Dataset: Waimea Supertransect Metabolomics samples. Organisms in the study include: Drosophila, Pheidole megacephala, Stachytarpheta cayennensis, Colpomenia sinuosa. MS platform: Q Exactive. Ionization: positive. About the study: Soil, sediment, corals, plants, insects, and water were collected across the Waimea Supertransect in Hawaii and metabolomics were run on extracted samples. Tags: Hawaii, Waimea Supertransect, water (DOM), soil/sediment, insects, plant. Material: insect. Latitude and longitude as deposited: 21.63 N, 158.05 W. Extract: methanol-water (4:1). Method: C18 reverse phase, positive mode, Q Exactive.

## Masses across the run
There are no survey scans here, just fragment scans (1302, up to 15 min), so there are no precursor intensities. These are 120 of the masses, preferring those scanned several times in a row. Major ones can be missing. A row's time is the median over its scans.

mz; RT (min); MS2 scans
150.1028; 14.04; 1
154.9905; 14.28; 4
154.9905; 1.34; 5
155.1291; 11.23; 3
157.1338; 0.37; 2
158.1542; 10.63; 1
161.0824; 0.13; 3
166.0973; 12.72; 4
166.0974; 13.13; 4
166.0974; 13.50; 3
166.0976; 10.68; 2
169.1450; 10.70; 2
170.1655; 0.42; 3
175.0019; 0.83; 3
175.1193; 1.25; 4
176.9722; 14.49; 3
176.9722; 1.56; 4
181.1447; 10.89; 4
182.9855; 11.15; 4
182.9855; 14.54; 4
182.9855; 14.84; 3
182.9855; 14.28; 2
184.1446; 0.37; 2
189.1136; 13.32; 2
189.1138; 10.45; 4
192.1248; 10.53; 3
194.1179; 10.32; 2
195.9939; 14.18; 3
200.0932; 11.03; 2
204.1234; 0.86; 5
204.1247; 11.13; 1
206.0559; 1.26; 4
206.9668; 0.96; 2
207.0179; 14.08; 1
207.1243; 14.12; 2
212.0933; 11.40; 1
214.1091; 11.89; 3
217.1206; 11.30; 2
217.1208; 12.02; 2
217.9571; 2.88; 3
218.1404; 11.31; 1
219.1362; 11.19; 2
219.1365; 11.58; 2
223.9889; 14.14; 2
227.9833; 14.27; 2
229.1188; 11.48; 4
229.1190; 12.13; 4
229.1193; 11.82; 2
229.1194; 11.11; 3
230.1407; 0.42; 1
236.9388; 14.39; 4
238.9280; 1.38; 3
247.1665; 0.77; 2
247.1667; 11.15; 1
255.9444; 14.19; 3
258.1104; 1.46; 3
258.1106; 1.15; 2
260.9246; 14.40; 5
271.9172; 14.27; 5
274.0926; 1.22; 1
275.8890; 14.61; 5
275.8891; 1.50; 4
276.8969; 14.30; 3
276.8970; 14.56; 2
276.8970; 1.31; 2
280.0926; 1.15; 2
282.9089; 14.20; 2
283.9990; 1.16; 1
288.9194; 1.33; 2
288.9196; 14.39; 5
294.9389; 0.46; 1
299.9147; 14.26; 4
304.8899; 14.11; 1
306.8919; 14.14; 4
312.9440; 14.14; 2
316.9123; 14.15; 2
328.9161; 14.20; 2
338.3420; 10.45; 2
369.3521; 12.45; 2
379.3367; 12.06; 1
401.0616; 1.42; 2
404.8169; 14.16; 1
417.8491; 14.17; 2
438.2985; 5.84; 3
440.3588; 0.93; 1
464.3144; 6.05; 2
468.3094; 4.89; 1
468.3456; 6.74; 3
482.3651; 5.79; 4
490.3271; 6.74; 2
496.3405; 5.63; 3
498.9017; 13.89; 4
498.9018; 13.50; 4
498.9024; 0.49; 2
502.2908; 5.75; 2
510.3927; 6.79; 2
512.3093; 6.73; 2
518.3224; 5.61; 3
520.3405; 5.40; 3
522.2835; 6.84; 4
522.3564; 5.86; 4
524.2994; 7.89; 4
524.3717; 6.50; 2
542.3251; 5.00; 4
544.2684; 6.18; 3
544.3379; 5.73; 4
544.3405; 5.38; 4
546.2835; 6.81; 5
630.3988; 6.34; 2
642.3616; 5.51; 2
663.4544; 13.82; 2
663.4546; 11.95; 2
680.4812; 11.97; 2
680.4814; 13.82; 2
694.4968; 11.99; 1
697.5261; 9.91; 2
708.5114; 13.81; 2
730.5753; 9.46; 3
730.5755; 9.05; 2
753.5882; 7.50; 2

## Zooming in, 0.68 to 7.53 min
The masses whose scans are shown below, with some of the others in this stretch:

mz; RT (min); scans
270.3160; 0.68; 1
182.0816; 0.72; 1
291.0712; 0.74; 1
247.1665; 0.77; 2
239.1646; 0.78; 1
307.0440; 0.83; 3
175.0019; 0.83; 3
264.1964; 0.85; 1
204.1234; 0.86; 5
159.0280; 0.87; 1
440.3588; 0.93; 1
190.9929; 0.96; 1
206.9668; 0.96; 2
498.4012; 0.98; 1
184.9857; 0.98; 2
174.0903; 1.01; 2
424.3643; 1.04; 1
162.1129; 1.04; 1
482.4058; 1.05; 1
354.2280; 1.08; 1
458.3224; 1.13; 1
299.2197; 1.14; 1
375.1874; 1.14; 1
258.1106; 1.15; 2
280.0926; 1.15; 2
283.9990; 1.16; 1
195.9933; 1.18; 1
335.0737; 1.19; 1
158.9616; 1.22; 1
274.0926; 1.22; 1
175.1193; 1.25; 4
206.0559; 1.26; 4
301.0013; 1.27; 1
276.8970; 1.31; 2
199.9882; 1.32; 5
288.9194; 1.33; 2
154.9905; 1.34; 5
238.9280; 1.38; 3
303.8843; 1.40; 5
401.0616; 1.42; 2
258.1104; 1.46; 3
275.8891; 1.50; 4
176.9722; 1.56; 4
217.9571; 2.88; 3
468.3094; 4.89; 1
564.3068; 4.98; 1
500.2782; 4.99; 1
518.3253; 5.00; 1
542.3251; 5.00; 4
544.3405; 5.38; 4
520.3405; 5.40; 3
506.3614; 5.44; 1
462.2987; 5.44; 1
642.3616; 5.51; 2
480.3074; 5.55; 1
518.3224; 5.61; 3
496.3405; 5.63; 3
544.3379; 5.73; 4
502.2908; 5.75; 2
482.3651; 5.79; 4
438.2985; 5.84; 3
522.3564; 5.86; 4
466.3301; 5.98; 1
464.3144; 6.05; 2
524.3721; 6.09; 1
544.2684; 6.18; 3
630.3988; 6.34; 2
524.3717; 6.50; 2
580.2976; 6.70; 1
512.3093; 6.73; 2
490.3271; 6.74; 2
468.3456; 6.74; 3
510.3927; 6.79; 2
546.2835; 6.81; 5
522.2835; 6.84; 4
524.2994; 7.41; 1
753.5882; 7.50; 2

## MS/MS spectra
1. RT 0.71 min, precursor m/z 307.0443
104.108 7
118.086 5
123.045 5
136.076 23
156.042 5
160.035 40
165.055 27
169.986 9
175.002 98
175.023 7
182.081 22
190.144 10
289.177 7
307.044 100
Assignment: Mass differences fit C5H8O4 to 175.002. Low-mass fragments fit 123.045 C7H7O2+, 104.108 C5H14NO+.

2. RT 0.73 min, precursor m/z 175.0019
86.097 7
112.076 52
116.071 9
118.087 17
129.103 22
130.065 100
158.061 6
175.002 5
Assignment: Not annotated.

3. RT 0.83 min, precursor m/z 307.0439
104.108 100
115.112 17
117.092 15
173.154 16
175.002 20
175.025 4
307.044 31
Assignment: Mass differences fit C5H8O4 to 175.002. Low-mass fragments fit 104.108 C5H14NO+.

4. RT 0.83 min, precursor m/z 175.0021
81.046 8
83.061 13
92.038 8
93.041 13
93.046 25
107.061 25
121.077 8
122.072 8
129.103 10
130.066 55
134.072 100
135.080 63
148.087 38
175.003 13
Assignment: No annotation.

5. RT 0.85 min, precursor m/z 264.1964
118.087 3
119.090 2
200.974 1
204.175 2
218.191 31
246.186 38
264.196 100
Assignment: [M+H]+ of C16H25NO2; a weak lead is 2-(heptylamino)-3-phenylpropanoic acid, CCCCCCCNC(Cc1ccccc1)C(=O)O or something close to it.
Candidates for C16H25NO2 [M+H]+, with the chance of each:
2-(heptylamino)-3-phenylpropanoic acid, CCCCCCCNC(Cc1ccccc1)C(=O)O (0.12)
CCCCCC(C)NC(Cc1ccccc1)C(=O)O (0.05)
something else (0.83)
Annotated peaks:
118.087 C5H12NO2+
218.191 C15H24N+ (loss of CH2O2)
246.186 C16H24NO+ (loss of H2O)
264.196 C16H26NO2+ (precursor)

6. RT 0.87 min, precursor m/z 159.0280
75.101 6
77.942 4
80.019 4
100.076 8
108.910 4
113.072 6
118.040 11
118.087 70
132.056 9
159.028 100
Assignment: Likely inorganic or metal-containing ion. A better scan would help confirm this.

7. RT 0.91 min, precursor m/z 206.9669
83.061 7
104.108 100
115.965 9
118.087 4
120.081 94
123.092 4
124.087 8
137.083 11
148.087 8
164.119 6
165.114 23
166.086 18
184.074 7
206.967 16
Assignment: No annotation.

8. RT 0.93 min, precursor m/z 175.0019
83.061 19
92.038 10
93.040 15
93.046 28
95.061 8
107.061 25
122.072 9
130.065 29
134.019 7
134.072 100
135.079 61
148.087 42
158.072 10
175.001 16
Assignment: No confident match or formula.

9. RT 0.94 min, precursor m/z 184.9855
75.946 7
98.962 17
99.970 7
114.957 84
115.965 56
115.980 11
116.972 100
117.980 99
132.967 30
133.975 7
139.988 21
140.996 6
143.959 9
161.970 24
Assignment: Likely inorganic or metal-containing ion.

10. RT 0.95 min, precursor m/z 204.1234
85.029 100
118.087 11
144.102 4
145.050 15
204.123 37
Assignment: [M]+ of C9H18NO4; a weak lead is Acetylcarnitine, CC(=O)OC(CC(=O)O)C[N+](C)(C)C or something close to it.
Candidates, with the chance of each:
Acetylcarnitine, CC(=O)OC(CC(=O)O)C[N+](C)(C)C as [M+H]+ (0.16)
4-acetyloxy-4-oxo-1-(trimethylazaniumyl)butan-2-olate, CC(=O)OC(=O)CC([O-])C[N+](C)(C)C as [M+H]+ (0.03)
something else (0.81)
Annotated peaks:
85.029 C4H5O2+
118.087 C5H12NO2+ (loss of C4H6O2)
145.050 C6H9O4+ (loss of C3H9N)
204.123 C9H18NO4+ (precursor)

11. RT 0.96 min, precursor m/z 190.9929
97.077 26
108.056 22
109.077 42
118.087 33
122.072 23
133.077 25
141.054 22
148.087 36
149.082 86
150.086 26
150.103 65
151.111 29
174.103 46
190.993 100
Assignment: No confident match or formula.

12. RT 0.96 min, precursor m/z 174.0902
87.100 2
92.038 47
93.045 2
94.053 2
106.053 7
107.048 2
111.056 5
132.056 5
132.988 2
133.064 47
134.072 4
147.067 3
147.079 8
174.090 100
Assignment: Mass differences fit HCN to 147.079. Low-mass fragments fit 134.072 C7H8N3+, 132.056 C7H6N3+.

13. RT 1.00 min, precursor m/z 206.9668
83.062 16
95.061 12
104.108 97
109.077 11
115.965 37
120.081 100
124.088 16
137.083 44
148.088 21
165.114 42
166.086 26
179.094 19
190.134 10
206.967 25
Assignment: No annotation.

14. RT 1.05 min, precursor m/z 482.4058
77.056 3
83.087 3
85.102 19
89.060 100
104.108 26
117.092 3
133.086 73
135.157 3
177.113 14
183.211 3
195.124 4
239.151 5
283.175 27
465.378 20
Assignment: Best ion formula, uncertain: C25H56NO7+.
Annotated peaks:
85.102 C6H13+
239.151 C10H23O6+

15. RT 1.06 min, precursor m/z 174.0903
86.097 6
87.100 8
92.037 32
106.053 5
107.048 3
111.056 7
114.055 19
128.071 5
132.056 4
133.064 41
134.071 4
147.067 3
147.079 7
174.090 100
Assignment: Mass differences fit HCN to 147.079. Low-mass fragments fit 86.097 C5H12N+.

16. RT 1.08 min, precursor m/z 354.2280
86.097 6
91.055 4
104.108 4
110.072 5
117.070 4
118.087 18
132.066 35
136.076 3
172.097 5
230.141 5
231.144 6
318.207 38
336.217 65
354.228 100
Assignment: C19H32NO5+; most likely C19H31NO5 as [M+H]+. No structure assigned.

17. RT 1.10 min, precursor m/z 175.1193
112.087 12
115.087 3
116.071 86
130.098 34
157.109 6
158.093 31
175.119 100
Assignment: [M+H]+ of C6H14N4O2, probably Arginine, NC(N)=NCCCC(N)C(=O)O. Likely class: Carboxylic acids and derivatives.
Candidates for C6H14N4O2 [M+H]+, with the chance of each:
Arginine, NC(N)=NCCCC(N)C(=O)O (0.89)
something else (0.11)
Annotated peaks:
112.087 C5H10N3+ (loss of CH5NO2)
116.071 C5H10NO2+ (piece *CCCC(N)C(=O)O)
130.098 C5H12N3O+ (loss of CH3NO)
157.109 C6H13N4O+ (loss of H2O)
158.093 C6H12N3O2+ (loss of NH3)
175.119 C6H15N4O2+ (precursor)

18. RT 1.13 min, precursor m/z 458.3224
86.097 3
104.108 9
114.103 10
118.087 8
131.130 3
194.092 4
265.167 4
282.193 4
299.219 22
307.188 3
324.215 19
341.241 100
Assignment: Low-mass fragments fit 118.087 C5H12NO2+, 114.103 C5H12N3+, 104.108 C5H14NO+.

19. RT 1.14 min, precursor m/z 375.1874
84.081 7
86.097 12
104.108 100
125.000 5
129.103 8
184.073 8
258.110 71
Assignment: Low-mass fragments fit 129.103 C6H13N2O+, 104.108 C5H14NO+, 86.097 C5H12N+, 84.081 C5H10N+.

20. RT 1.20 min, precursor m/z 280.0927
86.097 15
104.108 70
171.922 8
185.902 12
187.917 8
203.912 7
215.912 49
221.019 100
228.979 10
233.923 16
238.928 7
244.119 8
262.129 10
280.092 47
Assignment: Tentatively Glycero-3-phosphocholine, C[N+](C)(C)CCOP(=O)([O-])OCC(O)CO (C8H20NO6P, [M+Na]+). Likely class: Glycerophospholipids.
Candidates for C8H20NO6P [M+Na]+, with the chance of each:
Glycero-3-phosphocholine, C[N+](C)(C)CCOP(=O)([O-])OCC(O)CO (0.58)
beta-glycerylphosphocholine, C[N+](C)(C)CCOP(=O)([O-])OC(CO)CO (0.09)
something else (0.33)
Annotated peaks:
86.097 C5H12N+
104.108 C5H14NO+
221.019 C5H11NaO6P+ (loss of C3H9N)
280.092 C8H20NNaO6P+ (precursor)

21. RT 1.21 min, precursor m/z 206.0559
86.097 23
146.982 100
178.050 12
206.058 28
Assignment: [M+Na]+ of C5H14NO4P, probably Phosphocholine, C[N+](C)(C)CCOP(=O)([O-])O.
Candidates for C5H14NO4P [M+Na]+, with the chance of each:
Phosphocholine, C[N+](C)(C)CCOP(=O)([O-])O (0.82)
something else (0.18)
Annotated peaks:
86.097 C5H12N+
146.982 C2H5NaO4P+ (loss of C3H9N)
206.058 C5H14NNaO4P+ (precursor)

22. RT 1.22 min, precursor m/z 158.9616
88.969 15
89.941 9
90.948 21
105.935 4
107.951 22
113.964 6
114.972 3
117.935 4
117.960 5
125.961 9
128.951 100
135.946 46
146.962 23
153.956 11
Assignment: Likely salt cluster ion.

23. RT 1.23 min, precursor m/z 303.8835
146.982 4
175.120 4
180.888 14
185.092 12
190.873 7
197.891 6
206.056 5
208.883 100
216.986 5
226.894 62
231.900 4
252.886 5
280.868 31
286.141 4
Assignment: Likely inorganic or metal-containing ion.

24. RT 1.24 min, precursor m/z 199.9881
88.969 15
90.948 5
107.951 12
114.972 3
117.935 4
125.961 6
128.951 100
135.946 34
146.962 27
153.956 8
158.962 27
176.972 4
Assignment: Likely inorganic or metal-containing ion.

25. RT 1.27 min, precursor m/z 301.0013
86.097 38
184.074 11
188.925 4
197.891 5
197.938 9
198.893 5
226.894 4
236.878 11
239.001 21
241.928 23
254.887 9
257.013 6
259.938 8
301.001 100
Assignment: Likely inorganic or metal-containing ion.

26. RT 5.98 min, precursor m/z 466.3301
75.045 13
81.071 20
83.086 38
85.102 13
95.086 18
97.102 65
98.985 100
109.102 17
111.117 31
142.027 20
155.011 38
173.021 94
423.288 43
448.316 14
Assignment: C23H49NO6P+; most likely C23H48NO6P as [M+H]+. No structure assigned. Likely class: Glycerophospholipids.
Annotated peaks:
75.045 C3H7O2+
81.071 C6H9+
83.086 C6H11+
85.102 C6H13+
95.086 C7H11+
97.102 C7H13+
98.985 H4O4P+
109.102 C8H13+
111.117 C8H15+
142.027 C2H9NO4P+
155.011 C3H8O5P+
173.021 C3H10O6P+
423.288 C21H44O6P+ (loss of C2H5N)

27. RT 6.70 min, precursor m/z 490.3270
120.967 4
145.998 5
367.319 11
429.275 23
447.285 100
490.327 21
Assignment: Composition C23H50NNaO6P+; not identified further.

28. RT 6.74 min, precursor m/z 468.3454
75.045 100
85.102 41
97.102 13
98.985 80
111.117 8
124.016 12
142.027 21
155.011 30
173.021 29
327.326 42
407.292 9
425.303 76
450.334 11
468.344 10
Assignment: Tentatively the lipid LPE O-18:0 (C23H50NO6P, [M+H]+).
Annotated peaks:
75.045 C3H7O2+
85.102 C6H13+
97.102 C7H13+
98.985 H4O4P+
111.117 C8H15+
124.016 C2H7NO3P+
142.027 C2H9NO4P+
155.011 C3H8O5P+
173.021 C3H10O6P+
468.344 C23H51NO6P+ (precursor)

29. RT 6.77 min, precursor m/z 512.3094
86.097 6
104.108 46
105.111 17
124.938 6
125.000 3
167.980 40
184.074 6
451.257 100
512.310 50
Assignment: Elutes with scan 28, and the two masses fit one molecule, C23H50NO6P, as [M+H]+ there and [M+2Na-H]+ here. Going by this scan only: Low-mass fragments fit 104.108 C5H14NO+, 86.097 C5H12N+.

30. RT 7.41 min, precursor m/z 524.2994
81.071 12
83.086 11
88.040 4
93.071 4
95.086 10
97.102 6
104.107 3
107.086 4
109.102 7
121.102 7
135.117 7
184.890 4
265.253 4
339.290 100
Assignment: Composition C24H47NO9P+; not identified further.

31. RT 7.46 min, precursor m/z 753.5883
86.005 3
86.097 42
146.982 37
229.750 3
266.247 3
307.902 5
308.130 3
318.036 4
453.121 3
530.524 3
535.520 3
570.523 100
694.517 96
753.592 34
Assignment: Composition C41H83N2NaO6P+; not identified further. Likely class: Sphingolipids.
Annotated peaks:
86.097 C5H12N+
146.982 C2H5NaO4P+
694.517 C38H74NNaO6P+ (loss of C3H9N)
753.592 C41H83N2NaO6P+ (precursor)

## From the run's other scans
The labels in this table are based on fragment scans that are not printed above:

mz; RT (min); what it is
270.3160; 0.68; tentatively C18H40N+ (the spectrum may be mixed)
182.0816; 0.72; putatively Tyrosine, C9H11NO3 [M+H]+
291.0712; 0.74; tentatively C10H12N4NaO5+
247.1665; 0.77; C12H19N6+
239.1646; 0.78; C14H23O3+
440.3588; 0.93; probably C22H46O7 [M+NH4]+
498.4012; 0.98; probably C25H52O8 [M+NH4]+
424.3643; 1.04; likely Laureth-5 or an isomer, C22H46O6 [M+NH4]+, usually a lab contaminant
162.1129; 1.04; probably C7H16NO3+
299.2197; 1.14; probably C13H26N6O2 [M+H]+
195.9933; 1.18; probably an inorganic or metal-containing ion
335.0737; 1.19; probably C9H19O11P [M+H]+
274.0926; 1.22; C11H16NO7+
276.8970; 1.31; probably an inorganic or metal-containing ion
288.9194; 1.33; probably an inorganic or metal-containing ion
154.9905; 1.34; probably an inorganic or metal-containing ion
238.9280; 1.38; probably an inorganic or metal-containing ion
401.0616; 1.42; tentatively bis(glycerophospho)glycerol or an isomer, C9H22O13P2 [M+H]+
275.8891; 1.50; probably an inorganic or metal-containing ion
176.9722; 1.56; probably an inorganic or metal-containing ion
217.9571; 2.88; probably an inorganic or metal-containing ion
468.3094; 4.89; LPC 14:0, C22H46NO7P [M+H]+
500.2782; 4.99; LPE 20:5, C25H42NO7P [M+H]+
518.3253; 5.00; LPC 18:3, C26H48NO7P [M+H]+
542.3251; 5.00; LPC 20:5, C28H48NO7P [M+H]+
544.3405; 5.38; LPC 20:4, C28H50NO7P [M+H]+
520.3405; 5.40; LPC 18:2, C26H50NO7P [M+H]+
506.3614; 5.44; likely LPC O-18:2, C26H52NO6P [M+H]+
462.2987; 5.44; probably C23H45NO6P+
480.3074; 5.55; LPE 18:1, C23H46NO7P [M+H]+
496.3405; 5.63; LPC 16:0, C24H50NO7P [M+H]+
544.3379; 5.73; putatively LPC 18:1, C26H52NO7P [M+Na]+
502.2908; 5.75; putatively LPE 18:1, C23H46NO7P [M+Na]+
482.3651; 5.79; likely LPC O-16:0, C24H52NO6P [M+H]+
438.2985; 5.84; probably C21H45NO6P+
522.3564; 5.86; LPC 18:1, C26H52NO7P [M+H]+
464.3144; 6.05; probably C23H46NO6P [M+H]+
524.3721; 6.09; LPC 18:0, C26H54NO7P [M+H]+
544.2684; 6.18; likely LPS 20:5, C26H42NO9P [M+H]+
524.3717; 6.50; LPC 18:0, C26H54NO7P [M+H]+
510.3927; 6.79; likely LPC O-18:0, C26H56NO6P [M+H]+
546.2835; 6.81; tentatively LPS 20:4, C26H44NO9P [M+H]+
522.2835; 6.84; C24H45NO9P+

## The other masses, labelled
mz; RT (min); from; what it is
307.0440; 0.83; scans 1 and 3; unassigned
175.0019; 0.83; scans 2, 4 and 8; unassigned
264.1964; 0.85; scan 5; tentatively 2-(heptylamino)-3-phenylpropanoic acid or an isomer, C16H25NO2 [M+H]+
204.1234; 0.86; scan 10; tentatively Acetylcarnitine or an isomer, C9H18NO4 [M]+
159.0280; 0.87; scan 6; probably an inorganic or metal-containing ion
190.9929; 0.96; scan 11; unassigned
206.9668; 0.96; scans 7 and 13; unassigned
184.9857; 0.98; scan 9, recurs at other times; probably an inorganic or metal-containing ion (perhaps background, or a peak's tail)
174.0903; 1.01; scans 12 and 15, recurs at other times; unassigned (perhaps background, or a peak's tail)
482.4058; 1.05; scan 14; tentatively C25H56NO7+
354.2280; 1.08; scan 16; probably C19H31NO5 [M+H]+
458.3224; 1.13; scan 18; unassigned
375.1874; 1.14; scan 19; unassigned
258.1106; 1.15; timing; probably [M+H]+ of the molecule that gives 280.0926 (tentatively Glycero-3-phosphocholine)
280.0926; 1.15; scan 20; tentatively Glycero-3-phosphocholine, C8H20NO6P [M+Na]+
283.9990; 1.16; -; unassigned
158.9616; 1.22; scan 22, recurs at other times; probably a salt cluster ion (perhaps background, or a peak's tail)
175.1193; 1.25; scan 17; likely Arginine, C6H14N4O2 [M+H]+
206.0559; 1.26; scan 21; likely Phosphocholine, C5H14NO4P [M+Na]+
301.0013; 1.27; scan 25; probably an inorganic or metal-containing ion
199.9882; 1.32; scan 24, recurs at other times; probably an inorganic or metal-containing ion (perhaps background, or a peak's tail)
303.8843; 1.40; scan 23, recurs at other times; probably an inorganic or metal-containing ion (perhaps background, or a peak's tail)
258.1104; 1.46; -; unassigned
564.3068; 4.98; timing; probably [M+Na]+ of the molecule that gives 542.3251 (LPC 20:5)
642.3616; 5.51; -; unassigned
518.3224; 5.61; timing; probably [M+Na]+ of the molecule that gives 496.3405 (LPC 16:0)
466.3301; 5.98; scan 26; probably C23H48NO6P [M+H]+
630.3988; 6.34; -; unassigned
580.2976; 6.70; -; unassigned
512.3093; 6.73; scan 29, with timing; probably [M+2Na-H]+ of the molecule that gives 468.3456 (tentatively LPE O-18:0)
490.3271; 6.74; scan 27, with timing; probably [M+Na]+ of the molecule that gives 468.3456 (tentatively LPE O-18:0)
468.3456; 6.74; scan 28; tentatively LPE O-18:0, C23H50NO6P [M+H]+
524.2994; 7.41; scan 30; probably C24H47NO9P+
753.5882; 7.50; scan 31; C41H83N2NaO6P+

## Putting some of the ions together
- At 1.15 min, 2 masses probably come from one molecule, tentatively Glycero-3-phosphocholine (C8H20NO6P): 280.0926 [M+Na]+ and 258.1106 [M+H]+.
- At 5.00 min, 2 masses probably come from one molecule, LPC 20:5 (C28H48NO7P): 542.3251 [M+H]+ and 564.3068 [M+Na]+.
- At 5.63 min, 2 masses probably come from one molecule, LPC 16:0 (C24H50NO7P): 496.3405 [M+H]+ and 518.3224 [M+Na]+.
- At 6.74 min, 3 masses probably come from one molecule, tentatively LPE O-18:0 (C23H50NO6P): 468.3456 [M+H]+, 490.3271 [M+Na]+ and 512.3093 [M+2Na-H]+.